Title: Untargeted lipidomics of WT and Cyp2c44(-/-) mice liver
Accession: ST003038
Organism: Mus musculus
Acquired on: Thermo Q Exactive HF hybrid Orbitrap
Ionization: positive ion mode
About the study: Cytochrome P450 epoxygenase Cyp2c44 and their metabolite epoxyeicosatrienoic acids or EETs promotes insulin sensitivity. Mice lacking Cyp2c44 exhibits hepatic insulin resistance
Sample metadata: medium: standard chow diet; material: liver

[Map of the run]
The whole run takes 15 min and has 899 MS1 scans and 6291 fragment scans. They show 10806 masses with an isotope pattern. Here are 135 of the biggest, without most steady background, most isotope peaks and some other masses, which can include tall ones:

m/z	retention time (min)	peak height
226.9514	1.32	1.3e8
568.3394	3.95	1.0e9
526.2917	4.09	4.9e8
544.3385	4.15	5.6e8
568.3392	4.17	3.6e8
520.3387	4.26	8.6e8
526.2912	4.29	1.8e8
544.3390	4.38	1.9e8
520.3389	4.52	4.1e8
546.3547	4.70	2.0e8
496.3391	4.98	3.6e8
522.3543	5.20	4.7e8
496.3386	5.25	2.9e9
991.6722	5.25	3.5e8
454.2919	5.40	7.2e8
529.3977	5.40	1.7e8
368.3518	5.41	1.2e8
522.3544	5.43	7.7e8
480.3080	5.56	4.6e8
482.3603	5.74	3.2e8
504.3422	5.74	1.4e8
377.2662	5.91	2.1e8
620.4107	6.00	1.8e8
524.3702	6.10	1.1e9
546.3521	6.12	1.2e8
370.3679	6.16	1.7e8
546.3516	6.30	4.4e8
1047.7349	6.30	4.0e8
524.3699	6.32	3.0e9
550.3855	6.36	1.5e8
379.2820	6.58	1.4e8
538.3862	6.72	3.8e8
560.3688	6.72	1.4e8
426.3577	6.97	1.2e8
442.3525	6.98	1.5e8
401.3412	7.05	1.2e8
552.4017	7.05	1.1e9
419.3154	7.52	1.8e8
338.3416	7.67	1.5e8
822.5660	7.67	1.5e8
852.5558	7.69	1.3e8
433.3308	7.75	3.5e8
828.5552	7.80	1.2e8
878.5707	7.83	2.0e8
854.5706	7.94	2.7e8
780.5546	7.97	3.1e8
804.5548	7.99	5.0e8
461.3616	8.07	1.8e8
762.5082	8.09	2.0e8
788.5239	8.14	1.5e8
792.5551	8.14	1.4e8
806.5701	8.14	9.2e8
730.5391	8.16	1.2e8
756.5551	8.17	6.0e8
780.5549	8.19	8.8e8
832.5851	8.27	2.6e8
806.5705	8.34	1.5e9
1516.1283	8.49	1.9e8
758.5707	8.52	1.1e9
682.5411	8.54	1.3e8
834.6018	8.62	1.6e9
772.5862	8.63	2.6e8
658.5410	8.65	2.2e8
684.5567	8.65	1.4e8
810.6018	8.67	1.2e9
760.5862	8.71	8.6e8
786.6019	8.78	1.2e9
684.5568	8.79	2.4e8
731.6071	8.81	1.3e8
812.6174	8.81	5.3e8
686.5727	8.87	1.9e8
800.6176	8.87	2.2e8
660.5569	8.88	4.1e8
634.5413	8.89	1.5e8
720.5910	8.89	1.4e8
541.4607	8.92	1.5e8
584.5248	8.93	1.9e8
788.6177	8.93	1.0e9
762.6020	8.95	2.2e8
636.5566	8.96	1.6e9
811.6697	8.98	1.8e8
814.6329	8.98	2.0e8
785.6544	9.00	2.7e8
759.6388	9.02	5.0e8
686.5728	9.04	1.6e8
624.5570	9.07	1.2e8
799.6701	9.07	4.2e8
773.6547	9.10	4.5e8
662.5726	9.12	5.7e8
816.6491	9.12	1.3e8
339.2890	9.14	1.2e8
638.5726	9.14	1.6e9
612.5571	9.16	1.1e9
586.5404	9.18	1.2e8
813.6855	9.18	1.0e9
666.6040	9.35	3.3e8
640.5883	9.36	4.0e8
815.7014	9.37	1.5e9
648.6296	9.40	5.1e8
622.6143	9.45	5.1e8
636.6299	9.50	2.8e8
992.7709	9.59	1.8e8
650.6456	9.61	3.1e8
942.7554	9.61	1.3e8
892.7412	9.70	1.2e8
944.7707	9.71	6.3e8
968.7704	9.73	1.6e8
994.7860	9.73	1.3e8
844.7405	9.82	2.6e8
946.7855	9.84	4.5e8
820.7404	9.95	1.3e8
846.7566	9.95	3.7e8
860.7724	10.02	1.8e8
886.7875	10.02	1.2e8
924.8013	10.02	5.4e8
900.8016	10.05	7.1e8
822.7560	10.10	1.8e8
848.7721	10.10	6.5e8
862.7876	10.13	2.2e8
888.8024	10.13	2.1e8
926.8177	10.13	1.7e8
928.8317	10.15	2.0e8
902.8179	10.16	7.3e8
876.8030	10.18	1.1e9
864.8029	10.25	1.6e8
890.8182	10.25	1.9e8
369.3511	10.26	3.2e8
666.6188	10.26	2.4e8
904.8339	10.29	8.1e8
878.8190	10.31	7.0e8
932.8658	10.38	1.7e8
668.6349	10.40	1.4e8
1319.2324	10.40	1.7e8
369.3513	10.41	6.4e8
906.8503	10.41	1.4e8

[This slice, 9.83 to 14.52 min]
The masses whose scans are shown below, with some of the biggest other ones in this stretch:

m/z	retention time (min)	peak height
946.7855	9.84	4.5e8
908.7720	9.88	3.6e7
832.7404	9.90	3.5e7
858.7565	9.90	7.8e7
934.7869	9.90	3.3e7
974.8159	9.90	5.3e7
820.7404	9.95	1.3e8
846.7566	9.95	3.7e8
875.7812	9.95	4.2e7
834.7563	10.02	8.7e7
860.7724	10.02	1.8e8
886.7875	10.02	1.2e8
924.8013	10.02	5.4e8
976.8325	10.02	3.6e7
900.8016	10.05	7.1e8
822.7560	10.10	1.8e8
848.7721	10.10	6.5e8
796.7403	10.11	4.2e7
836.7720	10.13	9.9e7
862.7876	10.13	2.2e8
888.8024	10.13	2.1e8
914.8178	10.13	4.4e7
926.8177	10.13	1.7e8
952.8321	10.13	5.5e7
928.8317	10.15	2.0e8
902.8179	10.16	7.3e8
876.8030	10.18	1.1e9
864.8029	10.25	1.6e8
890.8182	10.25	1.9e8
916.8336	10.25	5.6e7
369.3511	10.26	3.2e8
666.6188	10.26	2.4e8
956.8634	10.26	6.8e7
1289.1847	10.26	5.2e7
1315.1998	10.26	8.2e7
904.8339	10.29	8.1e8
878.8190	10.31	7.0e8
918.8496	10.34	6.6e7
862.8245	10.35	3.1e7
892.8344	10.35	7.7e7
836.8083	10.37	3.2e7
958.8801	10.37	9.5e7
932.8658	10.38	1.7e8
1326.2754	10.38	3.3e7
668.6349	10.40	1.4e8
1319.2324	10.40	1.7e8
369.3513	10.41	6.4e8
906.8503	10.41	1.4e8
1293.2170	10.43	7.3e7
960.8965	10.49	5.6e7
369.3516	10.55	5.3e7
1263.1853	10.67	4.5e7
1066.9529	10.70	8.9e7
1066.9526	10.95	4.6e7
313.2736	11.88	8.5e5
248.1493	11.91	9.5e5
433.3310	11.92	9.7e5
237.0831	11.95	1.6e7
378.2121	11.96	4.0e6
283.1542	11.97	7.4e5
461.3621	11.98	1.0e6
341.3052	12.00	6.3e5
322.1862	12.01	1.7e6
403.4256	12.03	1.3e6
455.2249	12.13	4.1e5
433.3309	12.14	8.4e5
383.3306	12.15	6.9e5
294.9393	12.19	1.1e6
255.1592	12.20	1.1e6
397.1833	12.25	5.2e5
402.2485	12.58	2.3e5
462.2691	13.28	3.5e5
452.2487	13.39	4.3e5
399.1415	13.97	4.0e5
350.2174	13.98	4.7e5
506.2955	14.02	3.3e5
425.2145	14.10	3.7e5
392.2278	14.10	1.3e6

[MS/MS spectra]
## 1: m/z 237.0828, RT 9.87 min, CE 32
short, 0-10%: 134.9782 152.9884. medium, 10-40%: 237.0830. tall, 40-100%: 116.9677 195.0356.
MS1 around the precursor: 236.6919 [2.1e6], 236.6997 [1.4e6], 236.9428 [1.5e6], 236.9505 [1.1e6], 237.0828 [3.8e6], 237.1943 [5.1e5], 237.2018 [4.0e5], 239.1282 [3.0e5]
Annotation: Likely inorganic or metal-containing ion. Estimated probability 0.93. The spectrum may be mixed.

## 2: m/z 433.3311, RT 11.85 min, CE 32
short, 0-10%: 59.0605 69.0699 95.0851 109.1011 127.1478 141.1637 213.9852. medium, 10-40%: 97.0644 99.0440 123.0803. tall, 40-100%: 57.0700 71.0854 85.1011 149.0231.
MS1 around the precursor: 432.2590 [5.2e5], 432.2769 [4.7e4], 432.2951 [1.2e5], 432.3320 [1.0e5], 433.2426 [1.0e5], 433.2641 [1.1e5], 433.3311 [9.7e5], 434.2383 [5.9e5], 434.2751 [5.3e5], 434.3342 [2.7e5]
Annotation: Tentatively CCCCCCCCCCOC(=O)c1ccccc1C(=O)OCCC(C)CC(C)(C)C or a related isomer (C27H44O4, [M+H]+). Estimated probability 0.52.
Annotated peaks:
- 149.0231 = C8H5O3+
- 141.1637 = C10H21+
- 127.1478 = C9H19+
- 109.1011 = C8H13+
- 99.0440 = C5H7O2+
- 97.0644 = C6H9O+
- 95.0851 = C7H11+
- 85.1011 = C6H13+
- 71.0854 = C5H11+
- 69.0699 = C5H9+
- 57.0700 = C4H9+

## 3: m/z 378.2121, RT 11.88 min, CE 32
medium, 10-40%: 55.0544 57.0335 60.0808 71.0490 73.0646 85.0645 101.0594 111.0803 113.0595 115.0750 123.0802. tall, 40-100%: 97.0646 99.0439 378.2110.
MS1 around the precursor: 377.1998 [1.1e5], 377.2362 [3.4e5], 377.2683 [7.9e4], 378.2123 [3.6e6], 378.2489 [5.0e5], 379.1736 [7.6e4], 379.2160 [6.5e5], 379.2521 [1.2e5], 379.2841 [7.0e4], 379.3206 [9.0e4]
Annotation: Ion formula C17H32NO8+; adduct and structure open. This scan alone may not settle the call. Estimated probability 0.93.
Annotated peaks:
- 378.2110 = C17H32NO8+ precursor
- 115.0750 = C6H11O2+
- 113.0595 = C6H9O2+
- 111.0803 = C7H11O+
- 101.0594 = C5H9O2+
- 99.0439 = C5H7O2+
- 97.0646 = C6H9O+
- 85.0645 = C5H9O+
- 73.0646 = C4H9O+
- 71.0490 = C4H7O+
- 57.0335 = C3H5O+
- 55.0544 = C4H7+

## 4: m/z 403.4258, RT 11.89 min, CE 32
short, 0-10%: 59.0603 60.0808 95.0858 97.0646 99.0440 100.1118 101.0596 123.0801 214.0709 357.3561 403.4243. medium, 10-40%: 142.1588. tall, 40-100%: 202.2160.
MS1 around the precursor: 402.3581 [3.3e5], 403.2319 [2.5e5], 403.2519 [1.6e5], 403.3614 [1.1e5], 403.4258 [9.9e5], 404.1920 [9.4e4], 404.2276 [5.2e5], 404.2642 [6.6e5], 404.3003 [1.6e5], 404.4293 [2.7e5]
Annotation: Tentative composition C24H55N2O2+. Estimated probability 0.58.
Annotated peaks:
- 403.4243 = C24H55N2O2+ precursor
- 202.2160 = C12H28NO+
- 142.1588 = C9H20N+
- 97.0646 = C6H9O+

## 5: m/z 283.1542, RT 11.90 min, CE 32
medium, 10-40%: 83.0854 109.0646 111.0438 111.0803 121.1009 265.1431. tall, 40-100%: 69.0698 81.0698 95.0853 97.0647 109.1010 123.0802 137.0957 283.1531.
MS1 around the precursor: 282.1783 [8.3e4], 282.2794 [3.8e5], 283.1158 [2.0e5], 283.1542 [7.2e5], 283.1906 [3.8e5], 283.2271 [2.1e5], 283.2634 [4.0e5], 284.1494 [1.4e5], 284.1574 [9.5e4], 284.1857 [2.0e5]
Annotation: Likely formula C15H22O5 ([M+H]+, ion C15H23O5+). Estimated probability 0.78. The spectrum may be mixed.
Annotated peaks:
- 283.1531 = C15H23O5+ precursor
- 265.1431 = C15H21O4+ (H2O lost)
- 137.0957 = C9H13O+
- 111.0803 = C7H11O+
- 111.0438 = C6H7O2+
- 109.1010 = C8H13+
- 109.0646 = C7H9O+
- 97.0647 = C6H9O+
- 95.0853 = C7H11+
- 83.0854 = C6H11+
- 81.0698 = C6H9+
- 69.0698 = C5H9+

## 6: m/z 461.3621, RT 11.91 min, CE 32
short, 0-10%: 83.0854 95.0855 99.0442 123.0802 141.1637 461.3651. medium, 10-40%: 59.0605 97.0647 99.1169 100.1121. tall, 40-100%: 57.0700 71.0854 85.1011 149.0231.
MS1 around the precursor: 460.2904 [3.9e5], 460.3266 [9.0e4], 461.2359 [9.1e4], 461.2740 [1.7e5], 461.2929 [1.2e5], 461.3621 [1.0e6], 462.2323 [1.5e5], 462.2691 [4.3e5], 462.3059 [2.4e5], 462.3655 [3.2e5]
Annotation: Tentatively CC(C)CCCCCCCCOC(=O)c1ccccc1C(=O)OCCCCCCCC(C)C or a related isomer (C29H48O4, [M+H]+). Estimated probability 0.51. Likely class: Benzene and substituted derivatives.
Annotated peaks:
- 461.3651 = C29H49O4+ precursor
- 149.0231 = C8H5O3+
- 141.1637 = C10H21+
- 99.1169 = C7H15+
- 99.0442 = C5H7O2+
- 97.0647 = C6H9O+
- 95.0855 = C7H11+
- 85.1011 = C6H13+
- 83.0854 = C6H11+
- 71.0854 = C5H11+
- 57.0700 = C4H9+
Structure candidates for C29H48O4 [M+H]+, most likely first:
- CC(C)CCCCCCCCOC(=O)c1ccccc1C(=O)OCCCCCCCC(C)C, p=9%
- 1-O-decyl 2-O-undecyl benzene-1,2-dicarboxylate, CCCCCCCCCCCOC(=O)c1ccccc1C(=O)OCCCCCCCCCC, p=8%
- CC(C)CCCCCCCCCCOC(=O)c1ccccc1C(=O)OCCCCCC(C)C, p=5%
- 1-O-decyl 2-O-(9-methyldecyl) benzene-1,2-dicarboxylate, CCCCCCCCCCOC(=O)c1ccccc1C(=O)OCCCCCCCCC(C)C, p=4%
- 2-O-(8-methylnonyl) 1-O-undecyl benzene-1,2-dicarboxylate, CCCCCCCCCCCOC(=O)c1ccccc1C(=O)OCCCCCCCC(C)C, p=3%
- something else, p=71%

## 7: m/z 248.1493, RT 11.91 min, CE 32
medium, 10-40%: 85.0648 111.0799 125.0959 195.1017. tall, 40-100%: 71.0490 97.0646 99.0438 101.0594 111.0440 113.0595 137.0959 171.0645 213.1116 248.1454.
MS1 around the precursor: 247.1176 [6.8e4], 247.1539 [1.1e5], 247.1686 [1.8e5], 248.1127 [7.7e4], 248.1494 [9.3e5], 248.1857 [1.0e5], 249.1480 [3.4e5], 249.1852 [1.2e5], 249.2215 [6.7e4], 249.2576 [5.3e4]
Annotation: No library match. No confident formula. Neutral losses: H2O + NH3 to 213.1116.

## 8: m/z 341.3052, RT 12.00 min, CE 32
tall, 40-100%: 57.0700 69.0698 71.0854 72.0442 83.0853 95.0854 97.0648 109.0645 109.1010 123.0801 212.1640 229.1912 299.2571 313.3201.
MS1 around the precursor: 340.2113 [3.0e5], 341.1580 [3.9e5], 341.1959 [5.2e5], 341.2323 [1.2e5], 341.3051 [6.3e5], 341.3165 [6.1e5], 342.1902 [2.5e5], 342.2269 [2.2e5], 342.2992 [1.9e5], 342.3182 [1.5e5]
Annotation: Tentative composition C21H41O3+. May be an in-source fragment. Estimated probability 0.75. The spectrum may be mixed.
Annotated peaks:
- 299.2571 = C18H35O3+ (C3H6 lost)
- 109.1010 = C8H13+
- 109.0645 = C7H9O+
- 97.0648 = C6H9O+
- 95.0854 = C7H11+
- 83.0853 = C6H11+
- 71.0854 = C5H11+
- 69.0698 = C5H9+
- 57.0700 = C4H9+

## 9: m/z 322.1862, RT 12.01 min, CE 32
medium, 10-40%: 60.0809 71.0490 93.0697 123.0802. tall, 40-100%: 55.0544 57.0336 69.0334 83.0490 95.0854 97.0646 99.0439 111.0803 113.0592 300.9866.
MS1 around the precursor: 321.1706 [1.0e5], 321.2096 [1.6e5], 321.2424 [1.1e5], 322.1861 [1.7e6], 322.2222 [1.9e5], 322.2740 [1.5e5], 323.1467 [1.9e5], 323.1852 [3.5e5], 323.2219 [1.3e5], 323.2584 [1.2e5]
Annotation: Tentative composition C14H28NO7+. Estimated probability 0.90.
Annotated peaks:
- 113.0592 = C6H9O2+
- 111.0803 = C7H11O+
- 99.0439 = C5H7O2+
- 97.0646 = C6H9O+
- 95.0854 = C7H11+
- 93.0697 = C7H9+
- 83.0490 = C5H7O+
- 71.0490 = C4H7O+
- 69.0334 = C4H5O+
- 57.0336 = C3H5O+
- 55.0544 = C4H7+

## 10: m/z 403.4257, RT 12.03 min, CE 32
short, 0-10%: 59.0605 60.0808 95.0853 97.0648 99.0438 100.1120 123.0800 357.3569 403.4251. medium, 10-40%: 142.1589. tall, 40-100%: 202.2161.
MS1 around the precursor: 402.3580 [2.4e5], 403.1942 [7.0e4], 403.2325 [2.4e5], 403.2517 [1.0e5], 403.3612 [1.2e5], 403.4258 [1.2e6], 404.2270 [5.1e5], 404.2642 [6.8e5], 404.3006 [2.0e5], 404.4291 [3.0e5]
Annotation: Tentative composition C24H55N2O2+. Estimated probability 0.58.
Annotated peaks:
- 403.4251 = C24H55N2O2+ precursor
- 202.2161 = C12H28NO+
- 142.1589 = C9H20N+
- 100.1120 = C6H14N+
- 97.0648 = C6H9O+

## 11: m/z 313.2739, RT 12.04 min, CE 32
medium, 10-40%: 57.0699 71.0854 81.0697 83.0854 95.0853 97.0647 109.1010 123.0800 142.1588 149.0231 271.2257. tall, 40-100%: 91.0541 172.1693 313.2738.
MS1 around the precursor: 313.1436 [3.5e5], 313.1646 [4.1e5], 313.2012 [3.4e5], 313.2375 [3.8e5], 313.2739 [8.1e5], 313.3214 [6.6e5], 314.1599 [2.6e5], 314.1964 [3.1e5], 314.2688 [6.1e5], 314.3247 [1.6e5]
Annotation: Likely formula C19H36O3 ([M+H]+, ion C19H37O3+). Estimated probability 0.85. The spectrum may be mixed.
Annotated peaks:
- 313.2738 = C19H37O3+ precursor
- 271.2257 = C16H31O3+ (C3H6 lost)
- 109.1010 = C8H13+
- 97.0647 = C6H9O+
- 95.0853 = C7H11+
- 91.0541 = C7H7+
- 83.0854 = C6H11+
- 81.0697 = C6H9+
- 71.0854 = C5H11+
- 57.0699 = C4H9+

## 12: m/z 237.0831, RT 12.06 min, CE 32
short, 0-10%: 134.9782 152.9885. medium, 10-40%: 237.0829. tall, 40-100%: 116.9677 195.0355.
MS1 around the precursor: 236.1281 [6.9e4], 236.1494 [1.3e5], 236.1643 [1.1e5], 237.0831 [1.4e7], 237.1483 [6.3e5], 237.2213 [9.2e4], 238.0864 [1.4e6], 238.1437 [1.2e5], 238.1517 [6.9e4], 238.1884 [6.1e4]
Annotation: Likely inorganic or metal-containing ion. Estimated probability 0.93.

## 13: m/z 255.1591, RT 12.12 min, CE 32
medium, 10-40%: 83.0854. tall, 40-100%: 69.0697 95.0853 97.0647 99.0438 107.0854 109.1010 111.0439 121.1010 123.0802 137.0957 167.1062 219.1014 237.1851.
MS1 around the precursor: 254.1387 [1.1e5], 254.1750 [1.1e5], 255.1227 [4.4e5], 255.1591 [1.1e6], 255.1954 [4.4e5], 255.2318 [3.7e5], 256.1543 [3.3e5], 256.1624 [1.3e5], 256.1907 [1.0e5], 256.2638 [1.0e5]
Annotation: Likely formula C14H22O4 ([M+H]+, ion C14H23O4+). Estimated probability 0.78. The spectrum may be mixed.
Annotated peaks:
- 167.1062 = C10H15O2+ (C4H8O2 lost)
- 137.0957 = C9H13O+
- 111.0439 = C6H7O2+
- 109.1010 = C8H13+
- 107.0854 = C8H11+
- 99.0438 = C5H7O2+
- 97.0647 = C6H9O+
- 95.0853 = C7H11+
- 83.0854 = C6H11+
- 69.0697 = C5H9+

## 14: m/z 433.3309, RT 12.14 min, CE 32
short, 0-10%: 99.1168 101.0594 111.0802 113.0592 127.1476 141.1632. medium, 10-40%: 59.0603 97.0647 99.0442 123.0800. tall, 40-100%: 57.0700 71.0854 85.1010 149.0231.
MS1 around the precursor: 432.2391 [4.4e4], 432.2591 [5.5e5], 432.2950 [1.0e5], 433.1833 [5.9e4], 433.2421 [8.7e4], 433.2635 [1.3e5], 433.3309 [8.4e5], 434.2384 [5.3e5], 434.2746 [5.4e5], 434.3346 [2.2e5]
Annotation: Tentatively CCCCCCCCCCOC(=O)c1ccccc1C(=O)OCCC(C)CC(C)(C)C or a related isomer (C27H44O4, [M+H]+). Estimated probability 0.52. Likely class: Benzene and substituted derivatives.
Annotated peaks:
- 149.0231 = C8H5O3+
- 141.1632 = C10H21+
- 127.1476 = C9H19+
- 113.0592 = C6H9O2+
- 111.0802 = C7H11O+
- 101.0594 = C5H9O2+
- 99.1168 = C7H15+
- 99.0442 = C5H7O2+
- 97.0647 = C6H9O+
- 85.1010 = C6H13+
- 71.0854 = C5H11+
- 57.0700 = C4H9+

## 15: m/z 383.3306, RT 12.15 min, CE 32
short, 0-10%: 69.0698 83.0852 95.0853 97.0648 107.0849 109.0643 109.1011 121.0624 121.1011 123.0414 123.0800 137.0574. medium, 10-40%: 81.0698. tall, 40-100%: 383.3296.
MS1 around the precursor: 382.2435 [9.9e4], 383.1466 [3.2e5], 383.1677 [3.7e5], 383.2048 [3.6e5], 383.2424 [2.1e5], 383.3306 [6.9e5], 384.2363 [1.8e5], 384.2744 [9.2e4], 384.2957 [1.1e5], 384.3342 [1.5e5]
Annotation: Likely formula C27H42O ([M+H]+, ion C27H43O+). Estimated probability 0.70. The spectrum may be mixed.
Annotated peaks:
- 383.3296 = C27H43O+ precursor
- 109.1011 = C8H13+
- 109.0643 = C7H9O+
- 107.0849 = C8H11+
- 97.0648 = C6H9O+
- 95.0853 = C7H11+
- 83.0852 = C6H11+
- 81.0698 = C6H9+
- 69.0698 = C5H9+
Structure candidates for C27H42O [M+H]+, most likely first:
- Cholest-4,6-Dien-3-One, CC(C)CCCC(C)C1CCC2C3C=CC4=CC(=O)CCC4(C)C3CCC12C, p=48%
- 3,5-cholestadien-7-one, CC(C)CCCC(C)C1CCC2C3C(=O)C=C4C=CCCC4(C)C3CCC12C, p=17%
- CC(C)CCCC(C)C1CCC2C3=CC(=O)C45CC4CCC5(C)C3CCC21C, p=12%
- something else, p=23%

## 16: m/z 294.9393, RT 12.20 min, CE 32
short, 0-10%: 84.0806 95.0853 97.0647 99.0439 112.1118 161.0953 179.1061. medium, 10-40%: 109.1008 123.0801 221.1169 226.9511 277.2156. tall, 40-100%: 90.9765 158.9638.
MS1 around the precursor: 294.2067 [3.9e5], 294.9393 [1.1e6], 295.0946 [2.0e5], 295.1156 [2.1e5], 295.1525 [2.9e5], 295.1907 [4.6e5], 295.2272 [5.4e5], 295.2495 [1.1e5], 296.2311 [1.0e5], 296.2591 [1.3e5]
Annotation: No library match. No confident formula. By mass alone: 84.0806 C5H10N+. The spectrum may be mixed.

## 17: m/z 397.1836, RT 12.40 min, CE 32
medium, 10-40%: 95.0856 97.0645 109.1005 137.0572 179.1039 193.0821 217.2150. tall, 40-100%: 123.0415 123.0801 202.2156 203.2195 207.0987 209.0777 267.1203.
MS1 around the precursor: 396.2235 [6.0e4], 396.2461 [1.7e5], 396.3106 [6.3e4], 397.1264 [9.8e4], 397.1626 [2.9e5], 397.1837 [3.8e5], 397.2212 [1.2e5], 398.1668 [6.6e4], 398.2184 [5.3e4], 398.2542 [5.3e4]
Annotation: Likely formula C18H30O8 ([M+Na]+, ion C18H30NaO8+). This scan alone may not settle the call. Estimated probability 0.72. The spectrum may be mixed.
Annotated peaks:
- 267.1203 = C12H20NaO5+
- 209.0777 = C9H14NaO4+
- 207.0987 = C10H16NaO3+
- 193.0821 = C9H14NaO3+
- 179.1039 = C9H16NaO2+
- 137.0572 = C6H10NaO2+
- 123.0415 = C5H8NaO2+
- 109.1005 = C8H13+
- 97.0645 = C6H9O+
- 95.0856 = C7H11+

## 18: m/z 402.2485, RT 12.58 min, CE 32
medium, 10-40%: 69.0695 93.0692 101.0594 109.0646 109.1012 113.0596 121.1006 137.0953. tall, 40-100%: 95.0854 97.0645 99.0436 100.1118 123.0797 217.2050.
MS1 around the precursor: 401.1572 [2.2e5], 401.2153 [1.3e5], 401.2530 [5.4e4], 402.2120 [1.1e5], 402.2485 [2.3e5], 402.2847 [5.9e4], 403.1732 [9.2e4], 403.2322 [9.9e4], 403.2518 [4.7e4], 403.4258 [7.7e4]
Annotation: Tentative composition C20H36NO7+. Estimated probability 0.68. The spectrum may be mixed.
Annotated peaks:
- 137.0953 = C9H13O+
- 113.0596 = C6H9O2+
- 109.1012 = C8H13+
- 109.0646 = C7H9O+
- 101.0594 = C5H9O2+
- 99.0436 = C5H7O2+
- 97.0645 = C6H9O+
- 95.0854 = C7H11+
- 93.0692 = C7H9+
- 69.0695 = C5H9+

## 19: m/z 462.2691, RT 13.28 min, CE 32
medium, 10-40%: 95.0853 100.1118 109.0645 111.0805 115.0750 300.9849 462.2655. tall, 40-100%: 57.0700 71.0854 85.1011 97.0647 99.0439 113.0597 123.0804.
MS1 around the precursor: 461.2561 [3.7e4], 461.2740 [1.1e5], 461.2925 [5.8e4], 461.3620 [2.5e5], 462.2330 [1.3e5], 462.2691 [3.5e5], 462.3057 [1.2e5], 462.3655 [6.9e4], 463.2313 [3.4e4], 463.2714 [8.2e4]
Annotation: Tentative composition C26H40NO4S+. The call may need more than this one scan. Estimated probability 0.53.
Annotated peaks:
- 462.2655 = C26H40NO4S+ precursor
- 115.0750 = C6H11O2+
- 113.0597 = C6H9O2+
- 111.0805 = C7H11O+
- 109.0645 = C7H9O+
- 100.1118 = C6H14N+
- 99.0439 = C5H7O2+
- 97.0647 = C6H9O+
- 95.0853 = C7H11+
- 85.1011 = C6H13+
- 71.0854 = C5H11+
- 57.0700 = C4H9+

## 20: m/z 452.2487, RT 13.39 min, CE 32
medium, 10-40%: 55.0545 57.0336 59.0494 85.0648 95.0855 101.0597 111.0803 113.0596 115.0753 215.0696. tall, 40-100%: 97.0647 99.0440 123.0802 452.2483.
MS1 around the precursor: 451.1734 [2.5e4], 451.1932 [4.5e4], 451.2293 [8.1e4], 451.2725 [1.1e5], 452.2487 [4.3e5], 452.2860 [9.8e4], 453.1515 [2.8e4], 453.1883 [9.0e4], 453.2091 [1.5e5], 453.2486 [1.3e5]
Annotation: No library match. Candidate ion formulas, none certain: C20H38NO10+, score 0.47. By mass alone: 95.0855 C7H11+, 59.0494 C3H7O+, 57.0336 C3H5O+, 55.0545 C4H7+.

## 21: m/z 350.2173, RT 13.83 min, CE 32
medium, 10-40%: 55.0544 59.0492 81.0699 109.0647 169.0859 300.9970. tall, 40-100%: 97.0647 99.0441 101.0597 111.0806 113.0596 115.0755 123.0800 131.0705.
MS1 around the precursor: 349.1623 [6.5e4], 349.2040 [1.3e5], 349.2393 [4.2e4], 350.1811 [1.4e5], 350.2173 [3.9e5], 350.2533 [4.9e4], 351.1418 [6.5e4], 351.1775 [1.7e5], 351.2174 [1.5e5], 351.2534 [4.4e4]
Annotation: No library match. Candidate ion formulas, none certain: C16H32NO7+, score 0.75. Under C16H32NO7+: fragment formulas: 169.0859 C9H13O3+, 131.0705 C6H11O3+, 115.0755 C6H11O2+, 113.0596 C6H9O2+, 111.0806 C7H11O+, 109.0647 C7H9O+, 101.0597 C5H9O2+, 99.0441 C5H7O2+, 97.0647 C6H9O+, 81.0699 C6H9+, 59.0492 C3H7O+, 55.0544 C4H7+.

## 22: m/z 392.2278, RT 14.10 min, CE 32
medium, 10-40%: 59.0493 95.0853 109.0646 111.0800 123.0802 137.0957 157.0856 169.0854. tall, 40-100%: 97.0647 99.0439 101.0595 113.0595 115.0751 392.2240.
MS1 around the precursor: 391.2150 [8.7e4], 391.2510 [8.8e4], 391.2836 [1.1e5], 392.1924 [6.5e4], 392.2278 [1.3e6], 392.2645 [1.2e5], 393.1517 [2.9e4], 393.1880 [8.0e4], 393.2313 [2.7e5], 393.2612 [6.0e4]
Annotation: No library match. Candidate ion formulas, none certain: C18H34NO8+, score 0.78; C22H34NO3S+, score 0.15. Under C18H34NO8+: assigned ions: 169.0854 C9H13O3+, 157.0856 C8H13O3+, 137.0957 C9H13O+, 115.0751 C6H11O2+, 113.0595 C6H9O2+, 111.0800 C7H11O+, 109.0646 C7H9O+, 101.0595 C5H9O2+, 99.0439 C5H7O2+, 97.0647 C6H9O+, 95.0853 C7H11+, 59.0493 C3H7O+.

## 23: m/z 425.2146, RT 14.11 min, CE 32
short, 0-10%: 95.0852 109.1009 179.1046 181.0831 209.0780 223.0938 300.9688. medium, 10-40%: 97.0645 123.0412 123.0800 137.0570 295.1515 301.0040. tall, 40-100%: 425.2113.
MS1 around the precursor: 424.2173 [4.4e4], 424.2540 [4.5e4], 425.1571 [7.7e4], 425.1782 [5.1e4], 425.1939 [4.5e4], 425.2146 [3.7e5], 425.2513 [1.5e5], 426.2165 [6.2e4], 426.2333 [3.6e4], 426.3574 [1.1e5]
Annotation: Tentative composition C20H34NaO8+. Estimated probability 0.55. The spectrum may be mixed.
Annotated peaks:
- 425.2113 = C20H34NaO8+ precursor
- 295.1515 = C14H24NaO5+
- 223.0938 = C10H16NaO4+
- 209.0780 = C9H14NaO4+
- 181.0831 = C8H14NaO3+
- 179.1046 = C9H16NaO2+
- 137.0570 = C6H10NaO2+
- 123.0412 = C5H8NaO2+
- 109.1009 = C8H13+
- 97.0645 = C6H9O+
- 95.0852 = C7H11+
Structure candidates for C20H34O8 [M+Na]+, most likely first:
- Botcinolide, CCCCC(O)C=CC(=O)OC1C(C)OC(=O)C(C)C(O)C(C)(O)C(O)C1C, p=22%
- something else, p=78%

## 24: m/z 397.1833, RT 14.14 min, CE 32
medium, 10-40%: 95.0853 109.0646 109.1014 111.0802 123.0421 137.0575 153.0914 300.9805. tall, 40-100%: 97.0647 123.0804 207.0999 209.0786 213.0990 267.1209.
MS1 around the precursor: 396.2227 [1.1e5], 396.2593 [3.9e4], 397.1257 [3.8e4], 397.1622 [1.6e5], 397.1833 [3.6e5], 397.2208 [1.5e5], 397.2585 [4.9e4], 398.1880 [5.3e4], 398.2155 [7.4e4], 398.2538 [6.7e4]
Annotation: Likely formula C18H30O8 ([M+Na]+, ion C18H30NaO8+). This ion alone may not settle the call. Estimated probability 0.90. The spectrum may be mixed.
Annotated peaks:
- 209.0786 = C9H14NaO4+
- 153.0914 = C9H13O2+
- 137.0575 = C6H10NaO2+
- 123.0421 = C5H8NaO2+
- 111.0802 = C7H11O+
- 109.1014 = C8H13+
- 109.0646 = C7H9O+
- 97.0647 = C6H9O+
- 95.0853 = C7H11+

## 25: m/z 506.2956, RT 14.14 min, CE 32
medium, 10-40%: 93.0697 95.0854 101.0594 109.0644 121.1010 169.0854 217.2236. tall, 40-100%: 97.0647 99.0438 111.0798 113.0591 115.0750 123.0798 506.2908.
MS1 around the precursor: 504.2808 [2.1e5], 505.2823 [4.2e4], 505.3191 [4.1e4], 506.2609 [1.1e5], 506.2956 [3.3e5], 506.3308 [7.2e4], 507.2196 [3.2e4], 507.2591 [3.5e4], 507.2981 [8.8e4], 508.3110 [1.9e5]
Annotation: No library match. Candidate ion formulas, none certain: C24H44NO10+, score 0.60. Under C24H44NO10+: fragments: 169.0854 C9H13O3+, 115.0750 C6H11O2+, 113.0591 C6H9O2+, 111.0798 C7H11O+, 109.0644 C7H9O+, 101.0594 C5H9O2+, 99.0438 C5H7O2+, 97.0647 C6H9O+, 95.0854 C7H11+, 93.0697 C7H9+.

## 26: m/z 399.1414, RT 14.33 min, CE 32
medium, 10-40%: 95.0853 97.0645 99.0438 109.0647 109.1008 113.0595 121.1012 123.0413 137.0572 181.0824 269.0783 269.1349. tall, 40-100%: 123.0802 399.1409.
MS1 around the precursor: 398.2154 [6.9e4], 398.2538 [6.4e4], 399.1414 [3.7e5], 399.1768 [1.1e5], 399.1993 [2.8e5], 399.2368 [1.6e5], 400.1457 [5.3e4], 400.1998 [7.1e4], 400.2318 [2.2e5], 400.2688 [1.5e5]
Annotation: Tentative composition C20H24NaO7+. Estimated probability 0.50. The spectrum may be mixed.
Annotated peaks:
- 399.1409 = C20H24NaO7+ precursor
- 269.0783 = C14H14NaO4+
- 181.0824 = C8H14NaO3+
- 137.0572 = C6H10NaO2+
- 123.0413 = C5H8NaO2+
- 113.0595 = C6H9O2+
- 109.1008 = C8H13+
- 109.0647 = C7H9O+
- 99.0438 = C5H7O2+
- 97.0645 = C6H9O+
- 95.0853 = C7H11+

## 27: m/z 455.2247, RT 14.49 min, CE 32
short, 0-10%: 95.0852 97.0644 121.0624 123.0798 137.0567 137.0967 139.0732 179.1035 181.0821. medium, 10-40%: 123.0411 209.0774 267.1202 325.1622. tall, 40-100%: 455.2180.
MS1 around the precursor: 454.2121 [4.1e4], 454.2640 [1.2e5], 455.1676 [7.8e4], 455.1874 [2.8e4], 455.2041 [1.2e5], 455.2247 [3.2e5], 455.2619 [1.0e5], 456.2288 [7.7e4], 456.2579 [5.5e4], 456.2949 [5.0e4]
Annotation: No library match. No confident formula. By mass alone: 137.0967 C9H13O+, 95.0852 C7H11+. The spectrum may be mixed.

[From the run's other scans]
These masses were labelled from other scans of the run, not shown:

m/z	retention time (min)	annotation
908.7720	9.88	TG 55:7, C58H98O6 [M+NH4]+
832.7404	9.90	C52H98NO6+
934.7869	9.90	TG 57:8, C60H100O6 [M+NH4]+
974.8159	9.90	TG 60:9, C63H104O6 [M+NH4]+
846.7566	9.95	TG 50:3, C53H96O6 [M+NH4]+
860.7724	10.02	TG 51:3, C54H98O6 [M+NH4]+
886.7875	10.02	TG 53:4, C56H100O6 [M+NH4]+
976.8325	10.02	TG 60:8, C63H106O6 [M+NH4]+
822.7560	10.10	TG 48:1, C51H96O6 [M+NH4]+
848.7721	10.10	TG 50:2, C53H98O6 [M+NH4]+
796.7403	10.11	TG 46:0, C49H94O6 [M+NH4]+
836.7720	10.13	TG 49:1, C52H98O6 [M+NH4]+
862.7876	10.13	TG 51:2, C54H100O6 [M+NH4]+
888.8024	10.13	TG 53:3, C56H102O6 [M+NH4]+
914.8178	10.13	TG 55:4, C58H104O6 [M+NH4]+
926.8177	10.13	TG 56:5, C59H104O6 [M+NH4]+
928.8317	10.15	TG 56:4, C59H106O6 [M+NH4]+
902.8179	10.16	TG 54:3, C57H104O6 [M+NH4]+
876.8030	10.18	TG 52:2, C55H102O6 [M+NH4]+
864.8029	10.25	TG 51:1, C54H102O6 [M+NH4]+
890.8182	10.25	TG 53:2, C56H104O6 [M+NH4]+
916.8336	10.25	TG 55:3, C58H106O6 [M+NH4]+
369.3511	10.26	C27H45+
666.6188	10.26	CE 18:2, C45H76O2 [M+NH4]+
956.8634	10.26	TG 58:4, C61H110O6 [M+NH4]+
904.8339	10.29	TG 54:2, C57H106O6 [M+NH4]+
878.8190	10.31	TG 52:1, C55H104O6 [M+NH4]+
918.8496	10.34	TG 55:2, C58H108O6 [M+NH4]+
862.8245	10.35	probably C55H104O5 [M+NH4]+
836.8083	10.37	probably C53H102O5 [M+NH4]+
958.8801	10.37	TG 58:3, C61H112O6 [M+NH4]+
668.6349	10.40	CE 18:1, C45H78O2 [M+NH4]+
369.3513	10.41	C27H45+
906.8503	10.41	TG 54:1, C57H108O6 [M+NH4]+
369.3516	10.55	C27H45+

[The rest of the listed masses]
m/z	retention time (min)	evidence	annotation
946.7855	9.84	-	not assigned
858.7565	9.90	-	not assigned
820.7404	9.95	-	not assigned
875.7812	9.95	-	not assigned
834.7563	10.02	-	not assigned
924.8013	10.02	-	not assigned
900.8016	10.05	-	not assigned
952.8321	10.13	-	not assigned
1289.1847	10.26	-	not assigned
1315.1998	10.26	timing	probably [2M+NH4]+ of the molecule that gives 666.6188 (CE 18:2)
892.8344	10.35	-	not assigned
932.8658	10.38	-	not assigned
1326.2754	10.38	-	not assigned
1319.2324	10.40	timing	probably [2M+NH4]+ of the molecule that gives 668.6349 (CE 18:1)
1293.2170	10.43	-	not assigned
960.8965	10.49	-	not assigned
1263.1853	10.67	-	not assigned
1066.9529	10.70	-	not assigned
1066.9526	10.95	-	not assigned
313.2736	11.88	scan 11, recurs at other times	probably C19H36O3 [M+H]+ (the spectrum may be mixed) (perhaps background, or a peak's tail)
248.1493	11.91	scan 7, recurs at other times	not assigned (perhaps background, or a peak's tail)
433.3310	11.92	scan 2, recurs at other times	tentatively CCCCCCCCCCOC(=O)c1ccccc1C(=O)OCCC(C)CC(C)(C)C or an isomer, C27H44O4 [M+H]+, usually a lab contaminant (perhaps background, or a peak's tail)
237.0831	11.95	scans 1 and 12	probably an inorganic or metal-containing ion
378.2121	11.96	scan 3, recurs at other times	probably C17H32NO8+ (perhaps background, or a peak's tail)
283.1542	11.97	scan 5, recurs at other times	probably C15H22O5 [M+H]+ (the spectrum may be mixed) (perhaps background, or a peak's tail)
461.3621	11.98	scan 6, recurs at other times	tentatively CC(C)CCCCCCCCOC(=O)c1ccccc1C(=O)OCCCCCCCC(C)C or an isomer, C29H48O4 [M+H]+, usually a lab contaminant (perhaps background, or a peak's tail)
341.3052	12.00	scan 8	tentatively C21H41O3+ (the spectrum may be mixed)
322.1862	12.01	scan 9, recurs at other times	tentatively C14H28NO7+ (perhaps background, or a peak's tail)
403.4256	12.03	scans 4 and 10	tentatively C24H55N2O2+
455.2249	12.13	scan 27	not assigned
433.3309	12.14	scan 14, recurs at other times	tentatively CCCCCCCCCCOC(=O)c1ccccc1C(=O)OCCC(C)CC(C)(C)C or an isomer, C27H44O4 [M+H]+, usually a lab contaminant (perhaps background, or a peak's tail)
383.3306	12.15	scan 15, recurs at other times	probably C27H42O [M+H]+ (the spectrum may be mixed) (perhaps background, or a peak's tail)
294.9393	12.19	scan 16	not assigned
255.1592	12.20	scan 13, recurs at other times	probably C14H22O4 [M+H]+ (the spectrum may be mixed) (perhaps background, or a peak's tail)
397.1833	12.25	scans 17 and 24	probably C18H30O8 [M+Na]+ (the spectrum may be mixed)
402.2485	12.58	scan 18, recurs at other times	tentatively C20H36NO7+ (the spectrum may be mixed) (perhaps background, or a peak's tail)
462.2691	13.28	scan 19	tentatively C26H40NO4S+
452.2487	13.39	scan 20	not assigned
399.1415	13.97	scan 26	tentatively C20H24NaO7+ (the spectrum may be mixed)
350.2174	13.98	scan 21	not assigned
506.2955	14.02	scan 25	not assigned
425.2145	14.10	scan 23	tentatively C20H34NaO8+ (the spectrum may be mixed)
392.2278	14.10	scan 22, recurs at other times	not assigned (perhaps background, or a peak's tail)

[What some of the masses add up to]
- At 10.26 min, 2 masses probably come from one molecule, CE 18:2 (C45H76O2): 666.6188 [M+NH4]+ and 1315.1998 [2M+NH4]+.
- At 10.40 min, 2 masses probably come from one molecule, CE 18:1 (C45H78O2): 668.6349 [M+NH4]+ and 1319.2324 [2M+NH4]+.